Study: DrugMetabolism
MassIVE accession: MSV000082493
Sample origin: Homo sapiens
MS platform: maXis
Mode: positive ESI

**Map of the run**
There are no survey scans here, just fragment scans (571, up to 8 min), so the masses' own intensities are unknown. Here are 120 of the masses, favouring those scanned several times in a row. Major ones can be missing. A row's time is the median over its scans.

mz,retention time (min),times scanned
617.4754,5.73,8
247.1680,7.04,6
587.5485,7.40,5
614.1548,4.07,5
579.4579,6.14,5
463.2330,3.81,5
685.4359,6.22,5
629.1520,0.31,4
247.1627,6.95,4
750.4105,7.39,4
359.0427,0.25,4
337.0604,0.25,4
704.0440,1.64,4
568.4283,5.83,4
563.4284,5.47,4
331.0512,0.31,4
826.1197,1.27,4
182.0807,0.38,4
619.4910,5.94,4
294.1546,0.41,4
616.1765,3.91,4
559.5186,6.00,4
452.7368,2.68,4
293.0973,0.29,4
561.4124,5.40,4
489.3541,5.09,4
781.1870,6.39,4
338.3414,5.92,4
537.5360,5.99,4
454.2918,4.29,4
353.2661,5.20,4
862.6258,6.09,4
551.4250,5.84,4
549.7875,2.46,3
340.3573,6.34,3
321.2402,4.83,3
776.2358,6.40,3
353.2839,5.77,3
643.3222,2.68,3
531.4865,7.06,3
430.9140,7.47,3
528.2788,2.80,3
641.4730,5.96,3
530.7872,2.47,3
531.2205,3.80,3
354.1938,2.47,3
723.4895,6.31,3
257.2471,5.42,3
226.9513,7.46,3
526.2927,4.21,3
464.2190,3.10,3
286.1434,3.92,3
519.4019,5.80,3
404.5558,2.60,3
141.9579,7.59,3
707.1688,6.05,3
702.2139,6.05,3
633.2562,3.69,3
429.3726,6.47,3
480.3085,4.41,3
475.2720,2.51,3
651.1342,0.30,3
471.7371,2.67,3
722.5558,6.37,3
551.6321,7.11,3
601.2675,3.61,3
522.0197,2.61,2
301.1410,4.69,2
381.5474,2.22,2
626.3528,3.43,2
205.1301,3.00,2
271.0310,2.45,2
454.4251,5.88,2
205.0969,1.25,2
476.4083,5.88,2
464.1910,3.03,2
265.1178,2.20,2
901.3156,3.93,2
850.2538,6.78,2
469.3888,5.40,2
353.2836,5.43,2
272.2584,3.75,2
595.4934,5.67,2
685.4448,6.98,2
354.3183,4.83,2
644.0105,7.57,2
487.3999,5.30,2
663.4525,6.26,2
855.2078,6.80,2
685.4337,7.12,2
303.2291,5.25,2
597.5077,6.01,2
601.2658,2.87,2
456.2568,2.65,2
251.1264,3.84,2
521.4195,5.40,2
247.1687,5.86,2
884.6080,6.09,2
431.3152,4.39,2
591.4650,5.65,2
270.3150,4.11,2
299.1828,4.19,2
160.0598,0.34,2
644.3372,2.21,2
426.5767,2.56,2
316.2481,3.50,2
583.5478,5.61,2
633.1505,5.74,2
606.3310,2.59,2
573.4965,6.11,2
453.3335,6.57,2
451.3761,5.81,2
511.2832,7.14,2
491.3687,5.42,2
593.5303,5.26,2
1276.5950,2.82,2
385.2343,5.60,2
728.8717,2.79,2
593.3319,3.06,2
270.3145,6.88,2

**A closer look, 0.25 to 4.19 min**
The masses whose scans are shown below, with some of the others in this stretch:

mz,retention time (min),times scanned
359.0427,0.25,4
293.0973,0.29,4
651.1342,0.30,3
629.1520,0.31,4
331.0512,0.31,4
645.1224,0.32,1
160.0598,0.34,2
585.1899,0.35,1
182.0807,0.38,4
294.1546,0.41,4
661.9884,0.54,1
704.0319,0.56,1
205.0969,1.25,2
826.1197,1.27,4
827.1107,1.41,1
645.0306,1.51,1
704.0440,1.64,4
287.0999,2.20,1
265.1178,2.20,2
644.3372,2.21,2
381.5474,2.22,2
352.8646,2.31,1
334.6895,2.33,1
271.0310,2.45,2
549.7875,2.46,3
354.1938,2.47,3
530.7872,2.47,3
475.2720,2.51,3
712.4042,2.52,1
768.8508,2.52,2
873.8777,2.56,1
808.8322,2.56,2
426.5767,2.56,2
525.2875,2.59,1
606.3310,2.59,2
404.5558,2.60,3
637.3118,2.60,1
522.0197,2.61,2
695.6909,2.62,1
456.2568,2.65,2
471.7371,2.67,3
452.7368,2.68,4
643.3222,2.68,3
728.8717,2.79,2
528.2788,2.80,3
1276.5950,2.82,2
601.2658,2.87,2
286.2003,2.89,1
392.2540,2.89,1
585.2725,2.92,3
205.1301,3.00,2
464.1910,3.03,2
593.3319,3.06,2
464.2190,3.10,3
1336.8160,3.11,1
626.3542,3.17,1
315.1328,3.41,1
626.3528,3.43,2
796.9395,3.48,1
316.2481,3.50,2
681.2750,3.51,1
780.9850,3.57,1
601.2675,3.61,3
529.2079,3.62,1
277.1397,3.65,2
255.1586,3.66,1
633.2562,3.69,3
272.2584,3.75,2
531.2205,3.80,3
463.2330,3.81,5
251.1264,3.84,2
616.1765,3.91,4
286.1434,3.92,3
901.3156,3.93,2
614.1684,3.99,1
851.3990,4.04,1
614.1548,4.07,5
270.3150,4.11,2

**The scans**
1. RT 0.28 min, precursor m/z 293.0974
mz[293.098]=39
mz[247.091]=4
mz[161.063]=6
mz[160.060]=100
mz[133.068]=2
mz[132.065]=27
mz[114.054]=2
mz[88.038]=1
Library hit: EDTA; C10H16N2O8; [M+H]+; O=C(O)CN(CCN(CC(=O)O)CC(=O)O)CC(=O)O.
Peaks:
88.038 C3H6NO2+
114.054 C5H8NO2+
132.065 C5H10NO3+
160.060 C6H10NO4+ from *CCN(CC(=O)O)CC(=O)O
247.091 C9H15N2O6+ (CH2O2 lost)
293.098 C10H17N2O8+ (precursor)

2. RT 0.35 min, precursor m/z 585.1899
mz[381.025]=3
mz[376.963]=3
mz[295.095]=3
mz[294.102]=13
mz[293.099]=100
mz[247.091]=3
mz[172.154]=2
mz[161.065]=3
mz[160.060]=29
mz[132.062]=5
Comes out with scan 1, and the two masses fit one molecule, C10H16N2O8, as [M+H]+ there and [2M+H]+ here. So this ion is probably C20H33N4O16+.
Peaks:
160.060 C6H10NO4+

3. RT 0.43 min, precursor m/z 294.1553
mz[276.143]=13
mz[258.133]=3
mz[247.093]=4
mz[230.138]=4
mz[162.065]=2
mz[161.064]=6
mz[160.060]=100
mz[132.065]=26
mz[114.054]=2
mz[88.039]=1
Likely formula C12H23NO7 ([M+H]+, ion C12H24NO7+). (p = 0.77).
Peaks:
132.065 C5H10NO3+
160.060 C6H10NO4+
230.138 C11H20NO4+ (CH2O2 + H2O lost)
276.143 C12H22NO6+ (H2O lost)

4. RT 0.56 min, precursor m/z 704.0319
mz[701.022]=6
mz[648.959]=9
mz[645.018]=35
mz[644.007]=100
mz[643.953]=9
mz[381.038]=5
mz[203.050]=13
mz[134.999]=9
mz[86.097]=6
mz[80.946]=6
Neutral losses: C2H4O2 to 644.007. Small ions: 86.097 C5H12N+.

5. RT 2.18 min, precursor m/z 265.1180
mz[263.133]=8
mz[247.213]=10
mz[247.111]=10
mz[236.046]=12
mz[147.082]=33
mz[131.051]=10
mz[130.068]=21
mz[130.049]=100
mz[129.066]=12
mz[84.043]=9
Tentatively Phenylacetylglutamine, NC(=O)CCC(NC(=O)Cc1ccccc1)C(=O)O (C13H16N2O4, [M+H]+). (p = 0.56). Likely class: Carboxylic acids and derivatives.
Peaks:
84.043 C4H6NO+
129.066 C5H9N2O2+
130.049 C5H8NO3+
Candidates for C13H16N2O4 [M+H]+, with the chance of each:
Phenylacetylglutamine, NC(=O)CCC(NC(=O)Cc1ccccc1)C(=O)O (56%)
something else (44%)

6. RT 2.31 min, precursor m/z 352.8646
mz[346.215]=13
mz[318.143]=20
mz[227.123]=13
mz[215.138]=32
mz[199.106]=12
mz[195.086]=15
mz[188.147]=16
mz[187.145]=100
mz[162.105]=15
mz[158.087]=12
Not annotated.

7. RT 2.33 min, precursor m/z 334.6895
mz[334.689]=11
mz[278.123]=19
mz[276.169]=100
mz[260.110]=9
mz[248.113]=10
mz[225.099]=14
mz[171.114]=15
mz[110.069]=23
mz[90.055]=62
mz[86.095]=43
Small ions: 90.055 C3H8NO2+, 86.095 C5H12N+. Often a marker: 86.095 (leucine or isoleucine immonium); isomers are possible.

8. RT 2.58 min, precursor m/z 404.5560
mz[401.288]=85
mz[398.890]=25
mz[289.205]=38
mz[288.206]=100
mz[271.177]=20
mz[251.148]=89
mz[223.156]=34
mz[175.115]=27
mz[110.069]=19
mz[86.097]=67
Small ions: 86.097 C5H12N+. Often a marker: 86.097 (leucine or isoleucine immonium); isomers are possible.

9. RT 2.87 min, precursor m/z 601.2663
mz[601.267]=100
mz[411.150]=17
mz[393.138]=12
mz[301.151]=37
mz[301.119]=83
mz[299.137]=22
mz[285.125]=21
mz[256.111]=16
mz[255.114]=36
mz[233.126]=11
Likely formula C33H36N4O7 ([M+H]+, ion C33H37N4O7+). A better scan would help confirm this. (p = 0.86).
Peaks:
299.137 C17H19N2O3+
393.138 C17H21N4O7+
411.150 C22H23N2O6+
601.267 C33H37N4O7+ (precursor)

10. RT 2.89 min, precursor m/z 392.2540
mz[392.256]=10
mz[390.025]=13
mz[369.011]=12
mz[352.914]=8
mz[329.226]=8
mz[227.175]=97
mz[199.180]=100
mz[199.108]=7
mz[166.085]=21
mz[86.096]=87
[M+H]+ of C21H33N3O4; a weak lead is Leu-Leu-Phe, CC(C)CC(N)C(=O)NC(CC(C)C)C(=O)NC(Cc1ccccc1)C(=O)O or something close to it. (p = 0.52).
Peaks:
86.096 C5H12N+
166.085 C9H12NO2+
199.108 C9H15N2O3+
199.180 C11H23N2O+
227.175 C12H23N2O2+
392.256 C21H34N3O4+ (precursor)
Candidates for C21H33N3O4 [M+H]+, with the chance of each:
Leu-Leu-Phe, CC(C)CC(N)C(=O)NC(CC(C)C)C(=O)NC(Cc1ccccc1)C(=O)O (6%)
Ile-Leu-Phe, CCC(C)C(N)C(=O)NC(CC(C)C)C(=O)NC(Cc1ccccc1)C(=O)O (6%)
Ile-Ile-Phe, CCC(C)C(N)C(=O)NC(C(=O)NC(Cc1ccccc1)C(=O)O)C(C)CC (4%)
Leu-Ile-Phe, CCC(C)C(NC(=O)C(N)CC(C)C)C(=O)NC(Cc1ccccc1)C(=O)O (4%)
something else (80%)

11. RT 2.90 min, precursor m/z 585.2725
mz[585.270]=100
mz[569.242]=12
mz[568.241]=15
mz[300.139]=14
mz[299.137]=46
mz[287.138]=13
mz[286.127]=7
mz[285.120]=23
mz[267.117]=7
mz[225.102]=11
Best ion formula, uncertain: C33H37N4O6+. (p = 0.66).
Peaks:
225.102 C14H13N2O+
267.117 C21H15+
286.127 C13H20NO6+
287.138 C16H19N2O3+
299.137 C17H19N2O3+
568.241 C33H34N3O6+ (NH3 lost)
569.242 C32H33N4O6+ (CH4 lost)

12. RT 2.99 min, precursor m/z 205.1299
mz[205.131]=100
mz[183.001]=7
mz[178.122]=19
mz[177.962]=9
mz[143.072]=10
Ion formula C10H18N2NaO+; adduct and structure open. A better scan would help confirm this.

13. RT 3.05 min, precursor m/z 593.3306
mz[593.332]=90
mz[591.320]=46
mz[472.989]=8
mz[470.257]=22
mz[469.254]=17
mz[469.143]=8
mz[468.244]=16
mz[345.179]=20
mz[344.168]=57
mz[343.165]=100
Likely formula C33H44N4O6 ([M+H]+, ion C33H45N4O6+). (p = 0.83).
Peaks:
468.244 C26H34N3O5+
469.254 C28H37O6+
593.332 C33H45N4O6+ (precursor)
Candidates for C33H44N4O6 [M+H]+, with the chance of each:
CCC1=C(C)C(=O)NC1CC1=NC(=Cc2[nH]c(CC3NC(=O)C(CC)C3C)c(C)c2CCC(=O)O)C(CCC(=O)O)=C1C (in silico) (12%)
CCC=C(C)C(Cc1[nH]c(C=C2N=C(CC3NC(=O)C(C)=C3CC)C(C)=C2CCC(=O)O)c(CCC(=O)O)c1C)NC=O (4%)
something else (84%)

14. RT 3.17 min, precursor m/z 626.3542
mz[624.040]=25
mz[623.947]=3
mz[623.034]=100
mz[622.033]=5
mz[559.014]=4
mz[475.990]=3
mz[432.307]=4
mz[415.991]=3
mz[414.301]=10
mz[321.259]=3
Likely formula C32H51NO11 ([M+H]+, ion C32H52NO11+). Much of the strong signal is not assigned to this ion.

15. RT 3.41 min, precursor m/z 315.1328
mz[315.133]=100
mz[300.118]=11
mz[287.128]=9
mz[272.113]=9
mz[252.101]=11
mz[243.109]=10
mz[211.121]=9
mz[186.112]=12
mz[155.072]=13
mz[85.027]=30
Unassigned.

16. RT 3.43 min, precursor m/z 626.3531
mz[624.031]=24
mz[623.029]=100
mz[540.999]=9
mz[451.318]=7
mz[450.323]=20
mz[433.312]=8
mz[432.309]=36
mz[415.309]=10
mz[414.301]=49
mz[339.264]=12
Best ion formula, uncertain: C32H52NO11+. (p = 0.70).
Peaks:
339.264 C24H35O+
414.301 C26H40NO3+
432.309 C26H42NO4+
450.323 C26H44NO5+
451.318 C30H43O3+
Candidates for C32H51NO11 [M+H]+, with the chance of each:
Glycochenodeoxycholic acid 3-glucuronide, CC(CCC(=O)NCC(=O)O)C1CCC2C3C(O)CC4CC(OC5OC(C(=O)O)C(O)C(O)C5O)CCC4(C)C3CCC12C (18%)
something else (82%)

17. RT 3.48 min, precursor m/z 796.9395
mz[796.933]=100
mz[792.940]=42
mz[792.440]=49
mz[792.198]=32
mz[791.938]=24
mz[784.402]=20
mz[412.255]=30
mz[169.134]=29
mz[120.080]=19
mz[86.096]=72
Small ions: 169.134 C9H17N2O+, 86.096 C5H12N+. Often a marker: 86.096 (leucine or isoleucine immonium); isomers are possible.

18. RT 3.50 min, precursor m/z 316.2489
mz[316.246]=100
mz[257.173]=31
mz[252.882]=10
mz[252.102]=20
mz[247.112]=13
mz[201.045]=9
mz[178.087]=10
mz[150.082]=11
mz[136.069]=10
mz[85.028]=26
Level 3: CAR 10:0 | C17H33NO4 | [M+H]+.
Peaks:
85.028 C4H5O2+
257.173 C14H25O4+ (C3H9N lost)
316.246 C17H34NO4+ (precursor)

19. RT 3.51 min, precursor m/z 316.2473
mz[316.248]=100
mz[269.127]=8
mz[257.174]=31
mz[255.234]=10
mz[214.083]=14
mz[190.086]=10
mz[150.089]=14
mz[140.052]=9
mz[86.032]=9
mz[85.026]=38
Best ion formula, uncertain: C17H34NO4+.

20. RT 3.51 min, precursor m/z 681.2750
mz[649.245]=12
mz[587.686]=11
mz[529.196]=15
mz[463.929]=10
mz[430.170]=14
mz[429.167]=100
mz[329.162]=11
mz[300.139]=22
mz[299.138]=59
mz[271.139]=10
Neutral losses: CH4O to 649.245.

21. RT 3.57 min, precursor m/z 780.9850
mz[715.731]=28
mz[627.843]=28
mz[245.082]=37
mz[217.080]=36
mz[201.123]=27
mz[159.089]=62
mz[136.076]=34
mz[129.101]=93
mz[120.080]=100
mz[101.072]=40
Small ions: 101.072 C4H9N2O+.

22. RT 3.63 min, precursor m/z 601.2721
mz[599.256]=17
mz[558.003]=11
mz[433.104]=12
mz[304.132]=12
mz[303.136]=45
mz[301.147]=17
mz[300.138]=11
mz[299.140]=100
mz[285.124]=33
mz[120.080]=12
Best ion formula, uncertain: C33H37N4O7+. A better scan would help confirm this. (p = 0.72).
Peaks:
120.080 C8H10N+
300.138 C21H18NO+
301.147 C12H21N4O5+
303.136 C21H19O2+
304.132 C20H18NO2+
433.104 C23H17N2O7+

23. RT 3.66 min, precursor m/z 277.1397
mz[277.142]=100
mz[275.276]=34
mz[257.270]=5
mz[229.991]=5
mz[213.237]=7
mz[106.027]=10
Best ion formula, uncertain: C14H22NaO4+. This ion alone may not settle the call.

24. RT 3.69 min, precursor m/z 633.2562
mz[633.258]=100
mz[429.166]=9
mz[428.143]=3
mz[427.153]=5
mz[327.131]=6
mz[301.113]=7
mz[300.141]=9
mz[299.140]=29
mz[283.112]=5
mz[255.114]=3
Best ion formula, uncertain: C33H37N4O9+. The call may need more than this one scan. (p = 0.56).
Peaks:
301.113 C11H17N4O6+
428.143 C21H22N3O7+
633.258 C33H37N4O9+ (precursor)

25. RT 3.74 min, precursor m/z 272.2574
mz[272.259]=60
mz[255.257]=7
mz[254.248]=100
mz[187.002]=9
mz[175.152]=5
Likely formula C16H33NO2 ([M+H]+, ion C16H34NO2+). (p = 0.71).
Peaks:
254.248 C16H32NO+ (H2O lost)
272.259 C16H34NO2+ (precursor)
Candidates for C16H33NO2 [M+H]+, with the chance of each:
3-dehydrohexadecasphinganine, CCCCCCCCCCCCCC(=O)C(N)CO (34%)
2-hydroxy-N-methylpentadecanamide, CCCCCCCCCCCCCC(O)C(=O)NC (6%)
something else (60%)

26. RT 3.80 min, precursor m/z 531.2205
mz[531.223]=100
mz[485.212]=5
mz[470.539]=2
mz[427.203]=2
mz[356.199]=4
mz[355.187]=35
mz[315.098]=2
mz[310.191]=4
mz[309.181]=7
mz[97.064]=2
Likely formula C26H36O10 ([M+Na]+, ion C26H36NaO10+). (p = 0.85).
Peaks:
97.064 C6H9O+
355.187 C20H28NaO4+
427.203 C23H32NaO6+
485.212 C25H34NaO8+ (CH2O2 lost)
531.223 C26H36NaO10+ (precursor)

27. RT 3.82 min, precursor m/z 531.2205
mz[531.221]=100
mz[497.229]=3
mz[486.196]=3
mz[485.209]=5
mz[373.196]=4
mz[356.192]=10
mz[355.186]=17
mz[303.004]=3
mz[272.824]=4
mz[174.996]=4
Best ion formula, uncertain: C26H36NaO10+.

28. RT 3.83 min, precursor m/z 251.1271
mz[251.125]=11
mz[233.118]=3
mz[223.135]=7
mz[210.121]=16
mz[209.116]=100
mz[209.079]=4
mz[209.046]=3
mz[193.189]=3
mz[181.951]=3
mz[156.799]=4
Ion formula C14H19O4+; adduct and structure open. (p = 1.00).
Peaks:
209.116 C12H17O3+ (C2H2O lost)
251.125 C14H19O4+ (precursor)
Candidates, with the chance of each:
CCCCCc1oc(CCC(=O)O)c(C(=O)O)c1C as [M+H-H2O]+ (12%)
(7-methoxy-2,2-dimethyl-3,4-dihydrochromen-6-yl) acetate, COc1cc2c(cc1OC(C)=O)CCC(C)(C)O2 as [M+H]+ (10%)
something else (78%)

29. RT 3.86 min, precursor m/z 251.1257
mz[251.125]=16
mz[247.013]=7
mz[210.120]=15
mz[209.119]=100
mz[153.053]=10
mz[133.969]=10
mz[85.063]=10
Ion formula C14H19O4+; adduct and structure open. A better scan would help confirm this.

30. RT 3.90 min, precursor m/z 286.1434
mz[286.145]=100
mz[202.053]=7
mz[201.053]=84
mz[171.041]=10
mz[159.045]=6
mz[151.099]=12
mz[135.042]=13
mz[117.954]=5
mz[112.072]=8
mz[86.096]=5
Tentatively Piperine, O=C(C=CC=Cc1ccc2c(c1)OCO2)N1CCCCC1 (C17H19NO3, [M+H]+). A better scan would help confirm this. (p = 0.54).
Peaks:
86.096 C5H12N+
201.053 C12H9O3+ (C5H11N lost)
286.145 C17H20NO3+ (precursor)
Candidates for C17H19NO3 [M+H]+, with the chance of each:
Piperine, O=C(C=CC=Cc1ccc2c(c1)OCO2)N1CCCCC1 (54%)
something else (46%)

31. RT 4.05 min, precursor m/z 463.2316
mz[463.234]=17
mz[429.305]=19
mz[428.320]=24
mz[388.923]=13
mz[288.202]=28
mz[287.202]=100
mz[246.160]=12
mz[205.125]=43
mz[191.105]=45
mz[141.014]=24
Best ion formula, uncertain: C25H35O8+. A better scan would help confirm this. Much of the strong signal is not assigned to this ion.

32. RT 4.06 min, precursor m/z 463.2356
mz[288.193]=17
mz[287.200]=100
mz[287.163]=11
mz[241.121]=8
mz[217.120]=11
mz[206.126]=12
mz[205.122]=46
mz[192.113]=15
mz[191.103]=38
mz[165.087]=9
Ion formula C25H35O8+; adduct and structure open. A better scan would help confirm this. (p = 0.91).
Peaks:
205.122 C13H17O2+
217.120 C14H17O2+
241.121 C16H17O2+
287.163 C18H23O3+
287.200 C19H27O2+

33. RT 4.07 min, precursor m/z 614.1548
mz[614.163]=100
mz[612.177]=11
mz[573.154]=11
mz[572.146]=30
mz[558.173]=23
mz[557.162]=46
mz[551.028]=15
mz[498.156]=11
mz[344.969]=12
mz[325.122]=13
Neutral losses: C2H2O to 572.146.

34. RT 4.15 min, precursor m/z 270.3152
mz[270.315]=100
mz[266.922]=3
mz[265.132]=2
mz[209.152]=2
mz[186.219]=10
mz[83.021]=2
Ion formula C18H40N+; adduct and structure open.

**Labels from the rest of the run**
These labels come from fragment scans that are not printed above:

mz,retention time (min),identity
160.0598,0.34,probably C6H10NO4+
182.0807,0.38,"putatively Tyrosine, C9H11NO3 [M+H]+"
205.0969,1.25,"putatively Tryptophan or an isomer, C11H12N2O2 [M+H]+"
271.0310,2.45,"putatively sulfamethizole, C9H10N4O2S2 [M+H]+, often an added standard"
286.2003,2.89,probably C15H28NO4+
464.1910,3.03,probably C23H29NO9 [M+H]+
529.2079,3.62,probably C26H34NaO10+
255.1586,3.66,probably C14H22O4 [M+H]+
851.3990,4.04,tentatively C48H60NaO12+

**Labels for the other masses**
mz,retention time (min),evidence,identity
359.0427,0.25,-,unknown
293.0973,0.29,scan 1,"putatively EDTA, C10H16N2O8 [M+H]+, usually a lab contaminant"
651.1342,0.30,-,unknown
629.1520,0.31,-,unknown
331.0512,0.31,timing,"probably [M+K]+ of the molecule that gives 293.0973 (putatively EDTA), usually a lab contaminant"
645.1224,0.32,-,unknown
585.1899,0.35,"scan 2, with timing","probably [2M+H]+ of the molecule that gives 293.0973 (putatively EDTA), usually a lab contaminant"
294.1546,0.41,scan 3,probably C12H23NO7 [M+H]+
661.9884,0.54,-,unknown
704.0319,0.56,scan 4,unknown
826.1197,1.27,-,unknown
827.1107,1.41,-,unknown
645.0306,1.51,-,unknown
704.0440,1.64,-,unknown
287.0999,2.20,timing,probably [M+Na]+ of the molecule that gives 265.1178 (tentatively Phenylacetylglutamine)
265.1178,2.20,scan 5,"tentatively Phenylacetylglutamine, C13H16N2O4 [M+H]+"
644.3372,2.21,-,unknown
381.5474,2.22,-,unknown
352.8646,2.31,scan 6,unknown
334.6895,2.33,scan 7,unknown
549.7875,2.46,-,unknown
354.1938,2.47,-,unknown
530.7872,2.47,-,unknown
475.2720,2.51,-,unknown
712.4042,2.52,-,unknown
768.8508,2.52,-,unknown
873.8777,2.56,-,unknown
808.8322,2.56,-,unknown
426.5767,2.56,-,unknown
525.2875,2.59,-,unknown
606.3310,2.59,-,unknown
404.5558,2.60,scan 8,unknown
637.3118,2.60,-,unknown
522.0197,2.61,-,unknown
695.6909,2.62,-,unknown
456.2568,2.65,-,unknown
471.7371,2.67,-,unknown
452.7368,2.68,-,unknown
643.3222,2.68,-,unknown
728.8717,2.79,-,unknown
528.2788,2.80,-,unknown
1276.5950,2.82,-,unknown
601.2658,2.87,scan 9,probably C33H36N4O7 [M+H]+
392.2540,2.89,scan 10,"tentatively Leu-Leu-Phe or an isomer, C21H33N3O4 [M+H]+"
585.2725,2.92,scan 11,tentatively C33H37N4O6+
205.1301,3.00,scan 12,probably C10H18N2NaO+
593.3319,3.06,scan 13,probably C33H44N4O6 [M+H]+
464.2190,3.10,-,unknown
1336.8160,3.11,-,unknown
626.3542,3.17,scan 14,probably C32H51NO11 [M+H]+ (the spectrum may be mixed)
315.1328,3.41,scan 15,unknown
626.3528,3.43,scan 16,tentatively C32H52NO11+
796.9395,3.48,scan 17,unknown
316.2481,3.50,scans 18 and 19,"CAR 10:0, C17H33NO4 [M+H]+"
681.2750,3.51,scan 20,unknown
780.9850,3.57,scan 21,unknown
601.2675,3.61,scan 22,tentatively C33H37N4O7+
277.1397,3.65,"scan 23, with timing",probably [M+Na]+ of the molecule that gives 255.1586 (C14H22O4)
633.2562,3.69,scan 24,tentatively C33H37N4O9+
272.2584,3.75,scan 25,probably C16H33NO2 [M+H]+
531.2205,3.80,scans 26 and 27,probably C26H36O10 [M+Na]+
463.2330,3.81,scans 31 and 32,tentatively C25H35O8+ (the spectrum may be mixed)
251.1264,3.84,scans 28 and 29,C14H19O4+
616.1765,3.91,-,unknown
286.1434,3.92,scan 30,"tentatively Piperine, C17H19NO3 [M+H]+"
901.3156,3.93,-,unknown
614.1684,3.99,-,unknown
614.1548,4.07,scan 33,unknown
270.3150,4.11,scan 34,probably C18H40N+

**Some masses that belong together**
- At 0.29 min, 3 masses probably come from one molecule, putatively EDTA (C10H16N2O8), usually a lab contaminant: 293.0973 [M+H]+, 331.0512 [M+K]+ and 585.1899 [2M+H]+.
- At 2.20 min, 2 masses probably come from one molecule, tentatively Phenylacetylglutamine (C13H16N2O4): 265.1178 [M+H]+ and 287.0999 [M+Na]+.
- At 3.66 min, 2 masses probably come from one molecule, C14H22O4: 255.1586 [M+H]+ and 277.1397 [M+Na]+.